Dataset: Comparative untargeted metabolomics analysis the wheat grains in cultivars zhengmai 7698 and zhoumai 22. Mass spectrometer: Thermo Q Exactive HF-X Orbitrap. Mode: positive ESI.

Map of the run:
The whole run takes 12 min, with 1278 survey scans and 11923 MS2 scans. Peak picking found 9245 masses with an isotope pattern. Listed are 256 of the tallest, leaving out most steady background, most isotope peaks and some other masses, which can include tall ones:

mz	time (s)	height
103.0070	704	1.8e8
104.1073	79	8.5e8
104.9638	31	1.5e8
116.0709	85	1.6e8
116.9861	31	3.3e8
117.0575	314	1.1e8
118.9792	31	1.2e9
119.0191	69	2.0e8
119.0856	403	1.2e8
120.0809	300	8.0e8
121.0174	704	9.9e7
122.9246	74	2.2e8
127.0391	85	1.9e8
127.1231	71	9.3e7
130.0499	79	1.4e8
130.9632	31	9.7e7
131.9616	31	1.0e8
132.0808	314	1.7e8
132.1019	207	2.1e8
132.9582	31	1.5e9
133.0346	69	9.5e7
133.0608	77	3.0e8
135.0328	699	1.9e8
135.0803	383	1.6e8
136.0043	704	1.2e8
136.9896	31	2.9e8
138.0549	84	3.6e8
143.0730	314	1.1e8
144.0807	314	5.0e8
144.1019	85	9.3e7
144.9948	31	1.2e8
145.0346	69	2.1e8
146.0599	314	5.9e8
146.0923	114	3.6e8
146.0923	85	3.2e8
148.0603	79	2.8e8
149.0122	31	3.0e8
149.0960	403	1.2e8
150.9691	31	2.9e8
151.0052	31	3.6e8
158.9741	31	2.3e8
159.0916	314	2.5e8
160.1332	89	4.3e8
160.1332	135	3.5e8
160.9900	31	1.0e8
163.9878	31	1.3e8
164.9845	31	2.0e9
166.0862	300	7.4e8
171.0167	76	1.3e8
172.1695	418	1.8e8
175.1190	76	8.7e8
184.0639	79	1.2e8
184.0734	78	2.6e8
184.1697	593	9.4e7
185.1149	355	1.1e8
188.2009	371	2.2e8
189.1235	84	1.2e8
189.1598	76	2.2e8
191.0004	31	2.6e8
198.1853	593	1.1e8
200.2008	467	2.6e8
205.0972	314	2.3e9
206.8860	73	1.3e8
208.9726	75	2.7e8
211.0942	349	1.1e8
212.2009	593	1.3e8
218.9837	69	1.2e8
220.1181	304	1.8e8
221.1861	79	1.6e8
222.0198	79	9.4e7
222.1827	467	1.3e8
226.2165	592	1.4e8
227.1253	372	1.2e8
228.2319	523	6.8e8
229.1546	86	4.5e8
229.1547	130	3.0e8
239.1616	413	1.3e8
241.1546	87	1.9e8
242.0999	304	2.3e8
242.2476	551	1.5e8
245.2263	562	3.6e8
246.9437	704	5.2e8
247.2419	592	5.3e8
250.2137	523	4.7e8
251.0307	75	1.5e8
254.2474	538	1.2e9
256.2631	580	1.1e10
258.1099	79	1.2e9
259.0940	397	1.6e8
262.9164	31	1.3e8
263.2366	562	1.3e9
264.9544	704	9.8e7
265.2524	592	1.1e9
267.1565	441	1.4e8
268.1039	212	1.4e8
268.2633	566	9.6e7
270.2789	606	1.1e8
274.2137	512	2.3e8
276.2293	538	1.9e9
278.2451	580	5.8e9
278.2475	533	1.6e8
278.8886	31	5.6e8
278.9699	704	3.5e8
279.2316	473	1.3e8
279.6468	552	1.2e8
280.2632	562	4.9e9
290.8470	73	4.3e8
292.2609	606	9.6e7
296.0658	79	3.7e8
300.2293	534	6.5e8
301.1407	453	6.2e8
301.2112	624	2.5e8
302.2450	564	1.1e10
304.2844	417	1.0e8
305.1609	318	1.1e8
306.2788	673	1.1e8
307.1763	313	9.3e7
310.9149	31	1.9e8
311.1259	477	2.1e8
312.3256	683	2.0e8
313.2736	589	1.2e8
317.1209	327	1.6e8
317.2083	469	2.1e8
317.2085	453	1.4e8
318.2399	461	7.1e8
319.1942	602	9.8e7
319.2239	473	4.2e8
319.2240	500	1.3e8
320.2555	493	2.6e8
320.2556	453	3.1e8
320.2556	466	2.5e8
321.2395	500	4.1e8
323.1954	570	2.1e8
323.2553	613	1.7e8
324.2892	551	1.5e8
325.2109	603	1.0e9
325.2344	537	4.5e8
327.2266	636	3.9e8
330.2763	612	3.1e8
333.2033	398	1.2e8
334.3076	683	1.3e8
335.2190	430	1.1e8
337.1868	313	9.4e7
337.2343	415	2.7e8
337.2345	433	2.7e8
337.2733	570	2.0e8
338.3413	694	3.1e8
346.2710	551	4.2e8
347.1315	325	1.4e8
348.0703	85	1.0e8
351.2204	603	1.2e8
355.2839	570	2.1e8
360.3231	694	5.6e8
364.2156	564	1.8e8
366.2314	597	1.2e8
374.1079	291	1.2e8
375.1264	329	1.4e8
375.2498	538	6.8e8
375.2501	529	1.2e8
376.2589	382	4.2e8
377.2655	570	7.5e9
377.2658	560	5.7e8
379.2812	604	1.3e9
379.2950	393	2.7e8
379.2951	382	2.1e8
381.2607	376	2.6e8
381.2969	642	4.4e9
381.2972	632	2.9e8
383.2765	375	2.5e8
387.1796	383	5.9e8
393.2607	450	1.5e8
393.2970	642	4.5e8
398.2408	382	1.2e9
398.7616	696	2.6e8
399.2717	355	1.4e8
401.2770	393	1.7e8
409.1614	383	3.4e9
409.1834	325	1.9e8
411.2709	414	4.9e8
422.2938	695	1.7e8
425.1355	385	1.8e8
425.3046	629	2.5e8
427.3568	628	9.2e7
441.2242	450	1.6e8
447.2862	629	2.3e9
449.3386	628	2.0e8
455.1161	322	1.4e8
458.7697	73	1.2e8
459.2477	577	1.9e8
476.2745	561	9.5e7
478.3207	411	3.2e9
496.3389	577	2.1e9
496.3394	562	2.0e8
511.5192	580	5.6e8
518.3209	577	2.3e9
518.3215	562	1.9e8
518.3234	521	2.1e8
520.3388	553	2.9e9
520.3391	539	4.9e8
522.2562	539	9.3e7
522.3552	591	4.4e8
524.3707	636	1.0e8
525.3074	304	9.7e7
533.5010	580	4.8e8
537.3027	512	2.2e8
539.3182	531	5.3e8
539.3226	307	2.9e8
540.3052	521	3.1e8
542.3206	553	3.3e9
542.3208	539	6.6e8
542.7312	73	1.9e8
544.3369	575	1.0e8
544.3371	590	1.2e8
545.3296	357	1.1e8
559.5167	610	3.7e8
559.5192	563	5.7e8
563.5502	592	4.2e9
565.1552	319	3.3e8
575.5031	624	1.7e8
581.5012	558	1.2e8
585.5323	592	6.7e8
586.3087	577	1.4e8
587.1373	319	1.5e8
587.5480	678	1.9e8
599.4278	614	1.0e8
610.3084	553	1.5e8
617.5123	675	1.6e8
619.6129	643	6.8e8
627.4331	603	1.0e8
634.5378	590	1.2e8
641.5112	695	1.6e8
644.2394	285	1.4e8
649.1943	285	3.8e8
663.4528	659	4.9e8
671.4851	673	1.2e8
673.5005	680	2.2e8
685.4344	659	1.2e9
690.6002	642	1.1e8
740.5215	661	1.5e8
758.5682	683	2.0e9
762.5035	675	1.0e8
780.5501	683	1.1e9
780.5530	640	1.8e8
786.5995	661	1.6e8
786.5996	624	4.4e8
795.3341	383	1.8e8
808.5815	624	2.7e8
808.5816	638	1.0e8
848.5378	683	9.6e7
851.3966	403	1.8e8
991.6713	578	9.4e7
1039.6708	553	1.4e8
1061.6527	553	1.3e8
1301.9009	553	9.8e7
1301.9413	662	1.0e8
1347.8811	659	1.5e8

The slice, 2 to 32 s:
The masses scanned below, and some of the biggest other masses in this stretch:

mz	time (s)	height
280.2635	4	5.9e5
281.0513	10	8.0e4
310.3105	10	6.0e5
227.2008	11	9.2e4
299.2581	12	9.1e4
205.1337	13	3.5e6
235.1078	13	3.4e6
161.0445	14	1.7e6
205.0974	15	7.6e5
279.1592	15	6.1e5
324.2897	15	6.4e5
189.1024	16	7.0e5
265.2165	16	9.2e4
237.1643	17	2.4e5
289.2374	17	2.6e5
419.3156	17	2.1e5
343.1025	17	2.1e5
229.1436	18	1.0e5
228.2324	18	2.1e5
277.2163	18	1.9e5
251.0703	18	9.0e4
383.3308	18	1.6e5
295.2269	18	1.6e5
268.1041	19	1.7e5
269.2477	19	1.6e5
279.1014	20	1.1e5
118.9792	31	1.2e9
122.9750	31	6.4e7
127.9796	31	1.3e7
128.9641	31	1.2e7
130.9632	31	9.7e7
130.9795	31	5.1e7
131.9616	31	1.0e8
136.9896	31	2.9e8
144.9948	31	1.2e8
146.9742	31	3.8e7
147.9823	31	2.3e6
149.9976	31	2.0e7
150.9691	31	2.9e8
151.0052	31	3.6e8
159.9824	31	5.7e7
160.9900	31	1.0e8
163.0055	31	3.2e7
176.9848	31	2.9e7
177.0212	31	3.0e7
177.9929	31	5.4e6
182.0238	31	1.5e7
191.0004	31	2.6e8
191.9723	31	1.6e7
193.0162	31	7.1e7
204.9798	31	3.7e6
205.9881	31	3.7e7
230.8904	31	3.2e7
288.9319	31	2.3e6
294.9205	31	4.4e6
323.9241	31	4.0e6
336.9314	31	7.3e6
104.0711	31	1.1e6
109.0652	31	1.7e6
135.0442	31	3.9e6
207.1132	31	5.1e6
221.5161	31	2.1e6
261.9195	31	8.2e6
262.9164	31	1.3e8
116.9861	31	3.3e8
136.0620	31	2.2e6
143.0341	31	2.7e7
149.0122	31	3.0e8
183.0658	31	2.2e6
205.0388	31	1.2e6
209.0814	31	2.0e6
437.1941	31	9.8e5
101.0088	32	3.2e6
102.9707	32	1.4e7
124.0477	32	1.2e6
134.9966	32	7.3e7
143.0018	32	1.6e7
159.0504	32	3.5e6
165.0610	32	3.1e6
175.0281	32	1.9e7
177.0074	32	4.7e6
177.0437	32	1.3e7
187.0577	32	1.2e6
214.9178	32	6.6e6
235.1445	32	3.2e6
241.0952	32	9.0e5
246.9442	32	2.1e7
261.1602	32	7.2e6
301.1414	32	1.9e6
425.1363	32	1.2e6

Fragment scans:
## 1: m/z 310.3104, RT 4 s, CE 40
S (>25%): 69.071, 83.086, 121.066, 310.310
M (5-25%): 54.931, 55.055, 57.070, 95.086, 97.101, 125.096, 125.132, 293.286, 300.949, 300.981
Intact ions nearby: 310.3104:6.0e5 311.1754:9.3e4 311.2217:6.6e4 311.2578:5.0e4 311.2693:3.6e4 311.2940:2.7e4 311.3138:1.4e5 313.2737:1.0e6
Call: Best ion formula, uncertain: C20H40NO+. (p = 0.87).
Annotated peaks: 55.055 = C4H7+ | 57.070 = C4H9+ | 69.071 = C5H9+ | 83.086 = C6H11+ | 95.086 = C7H11+ | 97.101 = C7H13+ | 125.096 = C8H13O+ (loss of C12H27N) | 125.132 = C9H17+ (loss of C11H23NO) | 293.286 = C20H37O+ (loss of NH3) | 310.310 = C20H40NO+ precursor

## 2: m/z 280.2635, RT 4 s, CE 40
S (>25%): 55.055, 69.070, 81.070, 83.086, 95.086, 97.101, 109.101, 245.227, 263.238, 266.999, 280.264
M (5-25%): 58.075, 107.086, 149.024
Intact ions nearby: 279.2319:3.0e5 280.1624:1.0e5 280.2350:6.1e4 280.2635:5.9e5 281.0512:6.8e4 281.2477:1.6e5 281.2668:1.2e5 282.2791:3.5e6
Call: Ion formula C18H34NO+; adduct and structure open. (p = 1.00).
Annotated peaks: 55.055 = C4H7+ | 69.070 = C5H9+ | 81.070 = C6H9+ (loss of C12H25NO) | 83.086 = C6H11+ (loss of C12H23NO) | 95.086 = C7H11+ (loss of C11H23NO) | 97.101 = C7H13+ (loss of C11H21NO) | 107.086 = C8H11+ (loss of C10H23NO) | 109.101 = C8H13+ (loss of C10H21NO) | 245.227 = C18H29+ (loss of H2O + NH3) | 263.238 = C18H31O+ (loss of NH3) | 280.264 = C18H34NO+ precursor

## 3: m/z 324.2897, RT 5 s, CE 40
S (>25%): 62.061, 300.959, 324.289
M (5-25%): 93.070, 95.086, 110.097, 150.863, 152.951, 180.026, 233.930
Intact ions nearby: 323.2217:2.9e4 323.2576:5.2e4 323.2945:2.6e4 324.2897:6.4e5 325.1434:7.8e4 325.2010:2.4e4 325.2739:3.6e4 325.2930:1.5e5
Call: NAE 18:2, C20H37NO2, [M+H]+; N-acylethanolamine by its class-specific fragments. The chain is known only by its carbons and double bonds.
Annotated peaks: 62.061 = C2H8NO+ | 93.070 = C7H9+ | 95.086 = C7H11+ | 110.097 = C7H12N+ | 324.289 = C20H38NO2+ precursor

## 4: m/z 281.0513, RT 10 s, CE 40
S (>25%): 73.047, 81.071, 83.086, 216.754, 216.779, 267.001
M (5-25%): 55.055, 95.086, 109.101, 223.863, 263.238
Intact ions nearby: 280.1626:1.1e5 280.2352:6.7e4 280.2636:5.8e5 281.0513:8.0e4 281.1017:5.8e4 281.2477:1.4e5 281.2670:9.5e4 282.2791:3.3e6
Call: Low-mass fragments fit 55.055 C4H7+. No formula scored well. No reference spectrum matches. The spectrum may be mixed.

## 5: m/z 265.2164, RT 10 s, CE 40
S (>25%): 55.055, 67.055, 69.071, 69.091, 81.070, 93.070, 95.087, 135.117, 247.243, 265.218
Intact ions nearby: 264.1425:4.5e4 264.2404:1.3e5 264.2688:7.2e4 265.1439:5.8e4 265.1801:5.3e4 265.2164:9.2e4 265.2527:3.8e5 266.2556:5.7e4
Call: Ion formula C17H29O2+; adduct and structure open. (p = 0.99).
Annotated peaks: 55.055 = C4H7+ | 67.055 = C5H7+ (loss of C12H22O2) | 69.071 = C5H9+ (loss of C12H20O2) | 81.070 = C6H9+ (loss of C11H20O2) | 93.070 = C7H9+ (loss of C10H20O2) | 95.087 = C7H11+ (loss of C10H18O2) | 135.117 = C10H15+ (loss of C7H14O2) | 265.218 = C17H29O2+ precursor

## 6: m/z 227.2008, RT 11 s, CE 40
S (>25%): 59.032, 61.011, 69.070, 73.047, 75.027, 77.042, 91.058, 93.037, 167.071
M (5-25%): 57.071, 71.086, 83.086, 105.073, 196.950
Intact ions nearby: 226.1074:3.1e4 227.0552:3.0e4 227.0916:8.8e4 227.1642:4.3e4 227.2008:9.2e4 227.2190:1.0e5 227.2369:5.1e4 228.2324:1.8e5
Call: Best ion formula, uncertain: C14H27O2+. The call may need more than this one scan. Much of the strong signal is not assigned to this ion. The spectrum may be mixed.

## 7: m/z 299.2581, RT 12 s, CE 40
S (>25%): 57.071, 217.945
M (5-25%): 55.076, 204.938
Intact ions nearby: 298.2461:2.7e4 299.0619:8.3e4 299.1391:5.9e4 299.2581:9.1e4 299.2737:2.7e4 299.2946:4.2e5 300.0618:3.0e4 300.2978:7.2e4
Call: Best ion formula, uncertain: C18H35O3+. The spectrum may be mixed.

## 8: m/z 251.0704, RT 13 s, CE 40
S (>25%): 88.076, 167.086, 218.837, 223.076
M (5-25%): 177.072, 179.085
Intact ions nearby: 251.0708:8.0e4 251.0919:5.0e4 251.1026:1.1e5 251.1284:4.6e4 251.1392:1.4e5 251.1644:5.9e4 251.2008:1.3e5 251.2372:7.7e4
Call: Best ion formula, uncertain: C16H11O3+. The spectrum may be mixed.

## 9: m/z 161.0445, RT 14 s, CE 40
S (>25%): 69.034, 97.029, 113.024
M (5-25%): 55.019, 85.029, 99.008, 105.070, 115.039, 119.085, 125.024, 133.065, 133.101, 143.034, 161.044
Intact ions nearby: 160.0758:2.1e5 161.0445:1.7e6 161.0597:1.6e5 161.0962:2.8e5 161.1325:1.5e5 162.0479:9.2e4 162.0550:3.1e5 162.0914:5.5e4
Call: Ion formula C6H9O5+; adduct and structure open. (p = 1.00).
Annotated peaks: 55.019 = C3H3O+ (loss of C3H6O4) | 69.034 = C4H5O+ (loss of C2H4O4) | 85.029 = C4H5O2+ (loss of C2H4O3) | 97.029 = C5H5O2+ (loss of CH2O2 + H2O) | 99.008 = C4H3O3+ (loss of C2H6O2) | 113.024 = C5H5O3+ (loss of CH4O2) | 115.039 = C5H7O3+ (loss of CH2O2) | 125.024 = C6H5O3+ (loss of 2 H2O) | 143.034 = C6H7O4+ (loss of H2O) | 161.044 = C6H9O5+ precursor
Ranked candidates: Glucono-1,5-lactone, O=C1OC(CO)C(O)C(O)C1O as [M+H-H2O]+, p=0.24 | ribo-Hexos-3-ulose, O=CC(O)C(=O)C(O)C(O)CO as [M+H-H2O]+, p=0.11 | 3-dehydrolevoglucosan, O=C1C(O)C2COC(O2)C1O as [M+H]+, p=0.09 | Gluconic acid, O=C(O)C(O)C(O)C(O)C(O)CO as [M+H-2H2O]+, p=0.05 | not listed, p=0.51

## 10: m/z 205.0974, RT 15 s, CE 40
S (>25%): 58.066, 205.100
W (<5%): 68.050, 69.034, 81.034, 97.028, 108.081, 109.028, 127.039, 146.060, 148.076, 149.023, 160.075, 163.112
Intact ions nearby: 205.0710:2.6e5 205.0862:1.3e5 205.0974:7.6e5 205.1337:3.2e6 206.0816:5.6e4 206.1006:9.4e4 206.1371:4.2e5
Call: Ion formula C11H13N2O2+; adduct and structure open. (p = 0.95).
Annotated peaks: 58.066 = C3H8N+ (loss of C8H5NO2) | 205.100 = C11H13N2O2+ precursor

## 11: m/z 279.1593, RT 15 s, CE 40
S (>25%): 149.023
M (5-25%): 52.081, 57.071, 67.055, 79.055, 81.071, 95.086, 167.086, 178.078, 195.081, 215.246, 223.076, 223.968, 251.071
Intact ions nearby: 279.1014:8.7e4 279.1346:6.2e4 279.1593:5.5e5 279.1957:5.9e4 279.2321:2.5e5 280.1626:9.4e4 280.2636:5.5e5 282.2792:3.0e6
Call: Ion formula C16H23O4+; adduct and structure open. (p = 1.00). Likely class: Benzene and substituted derivatives.
Annotated peaks: 57.071 = C4H9+ | 67.055 = C5H7+ | 79.055 = C6H7+ | 81.071 = C6H9+ (loss of C10H14O4) | 95.086 = C7H11+ (loss of C9H12O4) | 149.023 = C8H5O3+ (loss of C8H18O) | 167.086 = C13H11+ | 195.081 = C14H11O+
Ranked candidates for C16H22O4 [M+H]+: Dibutyl phthalate, CCCCOC(=O)c1ccccc1C(=O)OCCCC, p=0.29 | Diisobutyl phthalate, CC(C)COC(=O)c1ccccc1C(=O)OCC(C)C, p=0.11 | not listed, p=0.60

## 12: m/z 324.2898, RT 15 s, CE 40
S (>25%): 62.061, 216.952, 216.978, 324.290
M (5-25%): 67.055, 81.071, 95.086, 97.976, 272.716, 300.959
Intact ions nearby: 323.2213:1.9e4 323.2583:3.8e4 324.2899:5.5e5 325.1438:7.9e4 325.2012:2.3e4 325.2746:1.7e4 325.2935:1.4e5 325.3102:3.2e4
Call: [M+H]+ of NAE 18:2, C20H37NO2 (rule-based lipid annotation).
Annotated peaks: 62.061 = C2H8NO+ | 67.055 = C5H7+ | 81.071 = C6H9+ | 95.086 = C7H11+ | 324.290 = C20H38NO2+ precursor

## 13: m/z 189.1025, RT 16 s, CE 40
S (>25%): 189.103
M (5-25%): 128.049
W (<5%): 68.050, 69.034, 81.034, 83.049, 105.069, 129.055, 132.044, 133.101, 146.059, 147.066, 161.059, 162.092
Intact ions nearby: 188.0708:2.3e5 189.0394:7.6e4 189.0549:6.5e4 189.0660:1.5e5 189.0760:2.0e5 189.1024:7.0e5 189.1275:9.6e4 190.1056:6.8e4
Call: Best ion formula, uncertain: C11H13N2O+. Possibly formed in the source. (p = 0.83) The spectrum may be mixed.
Annotated peaks: 68.050 = C4H6N+ (loss of C7H7NO) | 69.034 = C4H5O+ (loss of C7H8N2) | 81.034 = C5H5O+ (loss of C6H8N2) | 83.049 = C5H7O+ (loss of C6H6N2) | 105.069 = C8H9+ (loss of C3H4N2O) | 128.049 = C9H6N+ (loss of C2H7NO) | 132.044 = C8H6NO+ (loss of C3H7N) | 133.101 = C10H13+ (loss of CN2O) | 162.092 = C10H12NO+ (loss of HCN) | 189.103 = C11H13N2O+ precursor

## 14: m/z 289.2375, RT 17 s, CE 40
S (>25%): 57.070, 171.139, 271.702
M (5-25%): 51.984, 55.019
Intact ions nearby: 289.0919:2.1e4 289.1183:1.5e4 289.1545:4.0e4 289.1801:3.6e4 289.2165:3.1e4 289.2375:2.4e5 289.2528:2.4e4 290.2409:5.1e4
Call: Ion formula C16H33O4+; adduct and structure open. (p = 0.95).
Annotated peaks: 55.019 = C3H3O+ | 57.070 = C4H9+ | 171.139 = C10H19O2+ (loss of C6H14O2)
Ranked candidates for C16H32O4 [M+H]+: 2-(2-butoxyethoxy)ethyl octanoate, CCCCCCCC(=O)OCCOCCOCCCC, p=0.28 | 2-(2-butoxyethoxy)ethyl 2-ethyl-4-methylpentanoate, CCCCOCCOCCOC(=O)C(CC)CC(C)C, p=0.06 | not listed, p=0.66

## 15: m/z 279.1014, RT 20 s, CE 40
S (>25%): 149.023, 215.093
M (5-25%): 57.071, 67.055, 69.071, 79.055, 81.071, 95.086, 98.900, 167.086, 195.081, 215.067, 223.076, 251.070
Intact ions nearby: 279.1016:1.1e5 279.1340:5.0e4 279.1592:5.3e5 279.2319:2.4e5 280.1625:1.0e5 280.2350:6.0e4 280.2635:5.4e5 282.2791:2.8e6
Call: Ion formula C18H15O3+; adduct and structure open. (p = 0.98).
Annotated peaks: 67.055 = C5H7+ | 79.055 = C6H7+ | 81.071 = C6H9+ (loss of C12H6O3) | 149.023 = C8H5O3+ (loss of C10H10) | 167.086 = C13H11+ (loss of C5H4O3) | 195.081 = C14H11O+ (loss of C4H4O2) | 223.076 = C15H11O2+ (loss of C3H4O) | 251.070 = C16H11O3+ (loss of C2H4)

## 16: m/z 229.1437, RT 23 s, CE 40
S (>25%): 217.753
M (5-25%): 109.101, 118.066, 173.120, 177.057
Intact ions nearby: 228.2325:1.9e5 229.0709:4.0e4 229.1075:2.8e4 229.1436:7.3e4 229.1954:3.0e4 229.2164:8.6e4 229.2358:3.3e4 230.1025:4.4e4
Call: Best ion formula, uncertain: C12H21O4+. This scan alone may not settle the call. Much of the strong signal is not assigned to this ion. The spectrum may be mixed.

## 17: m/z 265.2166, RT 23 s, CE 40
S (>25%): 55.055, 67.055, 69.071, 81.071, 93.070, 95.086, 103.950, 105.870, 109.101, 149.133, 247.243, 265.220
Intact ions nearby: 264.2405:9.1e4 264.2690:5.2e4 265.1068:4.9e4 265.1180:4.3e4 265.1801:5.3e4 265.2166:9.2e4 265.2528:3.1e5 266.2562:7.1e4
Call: Ion formula C17H29O2+; adduct and structure open. (p = 0.99).
Annotated peaks: 55.055 = C4H7+ | 67.055 = C5H7+ (loss of C12H22O2) | 69.071 = C5H9+ (loss of C12H20O2) | 81.071 = C6H9+ (loss of C11H20O2) | 93.070 = C7H9+ (loss of C10H20O2) | 95.086 = C7H11+ (loss of C10H18O2) | 109.101 = C8H13+ (loss of C9H16O2) | 149.133 = C11H17+ (loss of C6H12O2)

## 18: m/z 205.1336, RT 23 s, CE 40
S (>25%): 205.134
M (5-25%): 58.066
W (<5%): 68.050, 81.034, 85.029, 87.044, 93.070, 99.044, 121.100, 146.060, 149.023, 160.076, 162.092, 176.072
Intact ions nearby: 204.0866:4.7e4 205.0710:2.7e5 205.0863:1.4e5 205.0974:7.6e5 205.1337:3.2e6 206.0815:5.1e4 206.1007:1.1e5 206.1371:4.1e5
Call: Ion C12H17N2O+, likely [M+H]+ of C12H16N2O; structure open. (p = 0.88).
Annotated peaks: 58.066 = C3H8N+ (loss of C9H9NO) | 160.076 = C10H10NO+ (loss of C2H7N) | 205.134 = C12H17N2O+ precursor
Ranked candidates for C12H16N2O [M+H]+: N-Methylcytisine, CN1CC2CC(C1)c1cccc(=O)n1C2, p=0.47 | not listed, p=0.53

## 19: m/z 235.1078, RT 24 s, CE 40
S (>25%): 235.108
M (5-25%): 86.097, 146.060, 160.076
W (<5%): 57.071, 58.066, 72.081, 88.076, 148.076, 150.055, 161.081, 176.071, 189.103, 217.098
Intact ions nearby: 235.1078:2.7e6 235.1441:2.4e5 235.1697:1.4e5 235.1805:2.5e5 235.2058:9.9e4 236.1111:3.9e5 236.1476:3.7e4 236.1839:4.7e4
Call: Ion C12H15N2O3+, likely [M+H]+ of C12H14N2O3; structure open. (p = 0.89).
Annotated peaks: 57.071 = C4H9+ (loss of C8H6N2O3) | 58.066 = C3H8N+ (loss of C9H7NO3) | 72.081 = C4H10N+ (loss of C8H5NO3) | 88.076 = C4H10NO+ (loss of C8H5NO2) | 146.060 = C9H8NO+ (loss of C3H7NO2) | 148.076 = C9H10NO+ (loss of C3H5NO2) | 150.055 = C8H8NO2+ (loss of C4H7NO) | 160.076 = C10H10NO+ (loss of C2H5NO2) | 176.071 = C10H10NO2+ (loss of C2H5NO) | 189.103 = C11H13N2O+ (loss of CH2O2) | 217.098 = C12H13N2O2+ (loss of H2O) | 235.108 = C12H15N2O3+ precursor
Ranked candidates for C12H14N2O3 [M+H]+: O=C(CO)NCCc1c[nH]c2ccc(O)cc12 (in silico), p=0.05 | O=C(O)N1CC2CC(C1)c1cccc(=O)n1C2 (in silico), p=0.03 | O=C(O)C1NCC2CC1Cn1c2cccc1=O (in silico), p=0.03 | not listed, p=0.89

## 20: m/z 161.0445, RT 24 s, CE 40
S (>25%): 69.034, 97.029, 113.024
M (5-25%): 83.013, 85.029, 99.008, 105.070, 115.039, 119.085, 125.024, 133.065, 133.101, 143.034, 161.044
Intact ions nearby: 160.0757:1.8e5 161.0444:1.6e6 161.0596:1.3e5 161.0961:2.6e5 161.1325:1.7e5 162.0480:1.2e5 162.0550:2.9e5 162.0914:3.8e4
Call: Ion formula C6H9O5+; adduct and structure open. (p = 1.00).
Annotated peaks: 69.034 = C4H5O+ (loss of C2H4O4) | 83.013 = C4H3O2+ (loss of C2H6O3) | 85.029 = C4H5O2+ (loss of C2H4O3) | 97.029 = C5H5O2+ (loss of CH2O2 + H2O) | 99.008 = C4H3O3+ (loss of C2H6O2) | 113.024 = C5H5O3+ (loss of CH4O2) | 115.039 = C5H7O3+ (loss of CH2O2) | 125.024 = C6H5O3+ (loss of 2 H2O) | 143.034 = C6H7O4+ (loss of H2O) | 161.044 = C6H9O5+ precursor
Ranked candidates: Glucono-1,5-lactone, O=C1OC(CO)C(O)C(O)C1O as [M+H-H2O]+, p=0.24 | ribo-Hexos-3-ulose, O=CC(O)C(=O)C(O)C(O)CO as [M+H-H2O]+, p=0.11 | 3-dehydrolevoglucosan, O=C1C(O)C2COC(O2)C1O as [M+H]+, p=0.09 | Gluconic acid, O=C(O)C(O)C(O)C(O)C(O)CO as [M+H-2H2O]+, p=0.05 | not listed, p=0.51

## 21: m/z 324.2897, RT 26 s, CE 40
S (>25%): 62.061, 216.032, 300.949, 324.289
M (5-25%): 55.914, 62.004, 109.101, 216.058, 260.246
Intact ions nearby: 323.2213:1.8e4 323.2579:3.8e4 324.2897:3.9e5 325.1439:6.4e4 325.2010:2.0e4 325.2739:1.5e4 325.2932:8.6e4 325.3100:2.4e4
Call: NAE 18:2, C20H37NO2, [M+H]+; N-acylethanolamine by its class-specific fragments.
Annotated peaks: 62.061 = C2H8NO+ | 109.101 = C8H13+ | 324.289 = C20H38NO2+ precursor

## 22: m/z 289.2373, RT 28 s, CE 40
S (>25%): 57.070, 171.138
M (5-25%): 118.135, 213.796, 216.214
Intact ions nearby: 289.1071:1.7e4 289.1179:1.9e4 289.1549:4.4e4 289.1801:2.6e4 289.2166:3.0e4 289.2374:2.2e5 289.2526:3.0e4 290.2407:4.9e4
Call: Ion formula C16H33O4+; adduct and structure open. (p = 0.96).
Annotated peaks: 57.070 = C4H9+ | 171.138 = C10H19O2+ (loss of C6H14O2)
Ranked candidates for C16H32O4 [M+H]+: 2-(2-butoxyethoxy)ethyl octanoate, CCCCCCCC(=O)OCCOCCOCCCC, p=0.28 | 2-(2-butoxyethoxy)ethyl 2-ethyl-4-methylpentanoate, CCCCOCCOCCOC(=O)C(CC)CC(C)C, p=0.05 | not listed, p=0.67

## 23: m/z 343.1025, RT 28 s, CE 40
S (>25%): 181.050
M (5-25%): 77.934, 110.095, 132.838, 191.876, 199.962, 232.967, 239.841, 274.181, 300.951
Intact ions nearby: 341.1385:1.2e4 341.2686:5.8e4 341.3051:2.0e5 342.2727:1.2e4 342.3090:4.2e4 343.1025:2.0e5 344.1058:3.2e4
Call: Best ion formula, uncertain: C15H19O9+. (p = 0.51).
Annotated peaks: 181.050 = C9H9O4+ (loss of C6H10O5)

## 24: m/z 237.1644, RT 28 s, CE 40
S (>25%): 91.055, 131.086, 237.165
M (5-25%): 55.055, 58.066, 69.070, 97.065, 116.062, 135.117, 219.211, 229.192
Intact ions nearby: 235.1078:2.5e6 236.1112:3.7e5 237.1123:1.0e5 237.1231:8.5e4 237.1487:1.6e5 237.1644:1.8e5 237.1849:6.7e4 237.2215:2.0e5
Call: Low-mass fragments fit 131.086 C10H11+, 91.055 C7H7+, 55.055 C4H7+. No formula scored well. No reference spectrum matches. The spectrum may be mixed.

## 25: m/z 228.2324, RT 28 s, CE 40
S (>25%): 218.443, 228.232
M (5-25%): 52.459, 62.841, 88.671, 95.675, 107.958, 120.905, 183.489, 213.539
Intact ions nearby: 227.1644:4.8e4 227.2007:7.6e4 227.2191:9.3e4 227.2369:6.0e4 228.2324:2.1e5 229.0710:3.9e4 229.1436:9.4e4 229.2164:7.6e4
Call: Best ion formula, uncertain: C14H30NO+. This scan alone may not settle the call.

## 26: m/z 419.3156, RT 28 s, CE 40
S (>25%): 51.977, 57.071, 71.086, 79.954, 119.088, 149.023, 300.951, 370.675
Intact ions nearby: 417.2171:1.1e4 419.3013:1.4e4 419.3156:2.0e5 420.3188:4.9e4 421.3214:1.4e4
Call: Ion C26H43O4+, likely [M+H]+ of C26H42O4; structure open. Much of the strong signal is not assigned to this ion.

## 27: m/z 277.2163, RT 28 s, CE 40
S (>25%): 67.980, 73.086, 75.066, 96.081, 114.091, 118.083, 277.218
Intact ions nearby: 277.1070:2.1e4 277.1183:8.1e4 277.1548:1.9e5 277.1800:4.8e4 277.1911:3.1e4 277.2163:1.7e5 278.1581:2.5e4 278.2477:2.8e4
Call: Best ion formula, uncertain: C18H29O2+. This ion alone may not settle the call. The spectrum may be mixed.

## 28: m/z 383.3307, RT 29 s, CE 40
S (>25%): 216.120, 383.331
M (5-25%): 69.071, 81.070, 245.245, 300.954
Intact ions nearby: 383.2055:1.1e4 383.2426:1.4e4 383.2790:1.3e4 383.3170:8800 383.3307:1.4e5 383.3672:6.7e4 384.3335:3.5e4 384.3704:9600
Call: Best ion formula, uncertain: C27H43O+. This scan alone may not settle the call. Much of the strong signal is not assigned to this ion.

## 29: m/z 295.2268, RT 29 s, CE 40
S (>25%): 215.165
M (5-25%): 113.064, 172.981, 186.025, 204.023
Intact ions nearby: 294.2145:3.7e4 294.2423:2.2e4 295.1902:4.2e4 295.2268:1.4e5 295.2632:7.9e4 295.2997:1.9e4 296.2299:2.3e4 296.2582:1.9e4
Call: Best ion formula, uncertain: C18H31O3+. (p = 0.54) The spectrum may be mixed.
Annotated peaks: 215.165 = C12H23O3+ (loss of C6H8)

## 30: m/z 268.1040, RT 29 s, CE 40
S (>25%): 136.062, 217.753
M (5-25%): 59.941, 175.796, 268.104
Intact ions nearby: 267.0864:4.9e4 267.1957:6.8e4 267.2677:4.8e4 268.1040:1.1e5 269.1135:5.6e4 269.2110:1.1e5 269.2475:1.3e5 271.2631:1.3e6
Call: Best ion formula, uncertain: C10H14N5O4+.

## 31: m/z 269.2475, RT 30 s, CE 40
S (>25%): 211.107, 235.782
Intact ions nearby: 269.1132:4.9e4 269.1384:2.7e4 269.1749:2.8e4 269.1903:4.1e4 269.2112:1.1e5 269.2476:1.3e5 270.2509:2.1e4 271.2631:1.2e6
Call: Best ion formula, uncertain: C17H33O2+. This scan alone may not settle the call. The spectrum may be mixed.

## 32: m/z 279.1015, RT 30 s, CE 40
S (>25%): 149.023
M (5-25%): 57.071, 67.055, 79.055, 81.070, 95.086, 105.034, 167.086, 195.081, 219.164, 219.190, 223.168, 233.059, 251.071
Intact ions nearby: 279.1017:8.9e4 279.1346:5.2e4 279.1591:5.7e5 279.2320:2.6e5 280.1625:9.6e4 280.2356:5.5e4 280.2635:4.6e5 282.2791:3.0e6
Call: Ion formula C18H15O3+; adduct and structure open. (p = 0.98).
Annotated peaks: 67.055 = C5H7+ | 79.055 = C6H7+ | 81.070 = C6H9+ (loss of C12H6O3) | 105.034 = C7H5O+ (loss of C11H10O2) | 149.023 = C8H5O3+ (loss of C10H10) | 167.086 = C13H11+ (loss of C5H4O3) | 195.081 = C14H11O+ (loss of C4H4O2) | 233.059 = C16H9O2+ (loss of C2H6O) | 251.071 = C16H11O3+ (loss of C2H4)

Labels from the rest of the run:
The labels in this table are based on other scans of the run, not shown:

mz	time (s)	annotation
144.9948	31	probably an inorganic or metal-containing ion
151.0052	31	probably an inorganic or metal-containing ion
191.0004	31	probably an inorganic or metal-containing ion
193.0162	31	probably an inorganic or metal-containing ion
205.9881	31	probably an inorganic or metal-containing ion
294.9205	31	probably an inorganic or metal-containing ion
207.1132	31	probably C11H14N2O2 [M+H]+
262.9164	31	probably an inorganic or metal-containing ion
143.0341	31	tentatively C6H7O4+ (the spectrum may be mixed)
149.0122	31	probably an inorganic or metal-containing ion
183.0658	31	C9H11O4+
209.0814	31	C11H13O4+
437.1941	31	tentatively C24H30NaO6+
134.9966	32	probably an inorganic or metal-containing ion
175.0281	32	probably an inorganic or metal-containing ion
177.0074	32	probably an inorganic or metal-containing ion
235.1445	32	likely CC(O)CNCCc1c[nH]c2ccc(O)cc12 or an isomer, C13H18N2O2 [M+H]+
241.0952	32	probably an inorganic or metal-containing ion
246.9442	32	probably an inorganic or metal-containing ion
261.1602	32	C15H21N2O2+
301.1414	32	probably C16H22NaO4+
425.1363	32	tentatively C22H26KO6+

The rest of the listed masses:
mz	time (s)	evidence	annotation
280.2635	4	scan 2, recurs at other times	C18H34NO+ (perhaps background, or a peak's tail)
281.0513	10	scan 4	unknown
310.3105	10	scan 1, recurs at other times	tentatively C20H40NO+ (perhaps background, or a peak's tail)
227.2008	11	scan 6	tentatively C14H27O2+ (the spectrum may be mixed)
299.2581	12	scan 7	tentatively C18H35O3+ (the spectrum may be mixed)
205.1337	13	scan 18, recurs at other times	probably C12H16N2O [M+H]+ (perhaps background, or a peak's tail)
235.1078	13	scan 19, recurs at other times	probably C12H14N2O3 [M+H]+ (perhaps background, or a peak's tail)
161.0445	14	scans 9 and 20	C6H9O5+
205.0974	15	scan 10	C11H13N2O2+
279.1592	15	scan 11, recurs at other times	C16H23O4+ (perhaps background, or a peak's tail)
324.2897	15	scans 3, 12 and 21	NAE 18:2, C20H37NO2 [M+H]+
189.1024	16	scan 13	tentatively C11H13N2O+ (the spectrum may be mixed)
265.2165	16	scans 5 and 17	C17H29O2+
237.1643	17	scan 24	unknown
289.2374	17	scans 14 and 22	C16H33O4+
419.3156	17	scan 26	probably C26H42O4 [M+H]+ (the spectrum may be mixed)
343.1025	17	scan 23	tentatively C15H19O9+
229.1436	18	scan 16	tentatively C12H21O4+ (the spectrum may be mixed)
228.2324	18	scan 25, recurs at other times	tentatively C14H30NO+ (perhaps background, or a peak's tail)
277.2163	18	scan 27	tentatively C18H29O2+ (the spectrum may be mixed)
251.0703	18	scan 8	tentatively C16H11O3+ (the spectrum may be mixed)
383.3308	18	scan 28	tentatively C27H43O+ (the spectrum may be mixed)
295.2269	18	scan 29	tentatively C18H31O3+ (the spectrum may be mixed)
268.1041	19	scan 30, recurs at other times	tentatively C10H14N5O4+ (perhaps background, or a peak's tail)
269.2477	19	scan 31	tentatively C17H33O2+ (the spectrum may be mixed)
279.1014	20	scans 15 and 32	C18H15O3+
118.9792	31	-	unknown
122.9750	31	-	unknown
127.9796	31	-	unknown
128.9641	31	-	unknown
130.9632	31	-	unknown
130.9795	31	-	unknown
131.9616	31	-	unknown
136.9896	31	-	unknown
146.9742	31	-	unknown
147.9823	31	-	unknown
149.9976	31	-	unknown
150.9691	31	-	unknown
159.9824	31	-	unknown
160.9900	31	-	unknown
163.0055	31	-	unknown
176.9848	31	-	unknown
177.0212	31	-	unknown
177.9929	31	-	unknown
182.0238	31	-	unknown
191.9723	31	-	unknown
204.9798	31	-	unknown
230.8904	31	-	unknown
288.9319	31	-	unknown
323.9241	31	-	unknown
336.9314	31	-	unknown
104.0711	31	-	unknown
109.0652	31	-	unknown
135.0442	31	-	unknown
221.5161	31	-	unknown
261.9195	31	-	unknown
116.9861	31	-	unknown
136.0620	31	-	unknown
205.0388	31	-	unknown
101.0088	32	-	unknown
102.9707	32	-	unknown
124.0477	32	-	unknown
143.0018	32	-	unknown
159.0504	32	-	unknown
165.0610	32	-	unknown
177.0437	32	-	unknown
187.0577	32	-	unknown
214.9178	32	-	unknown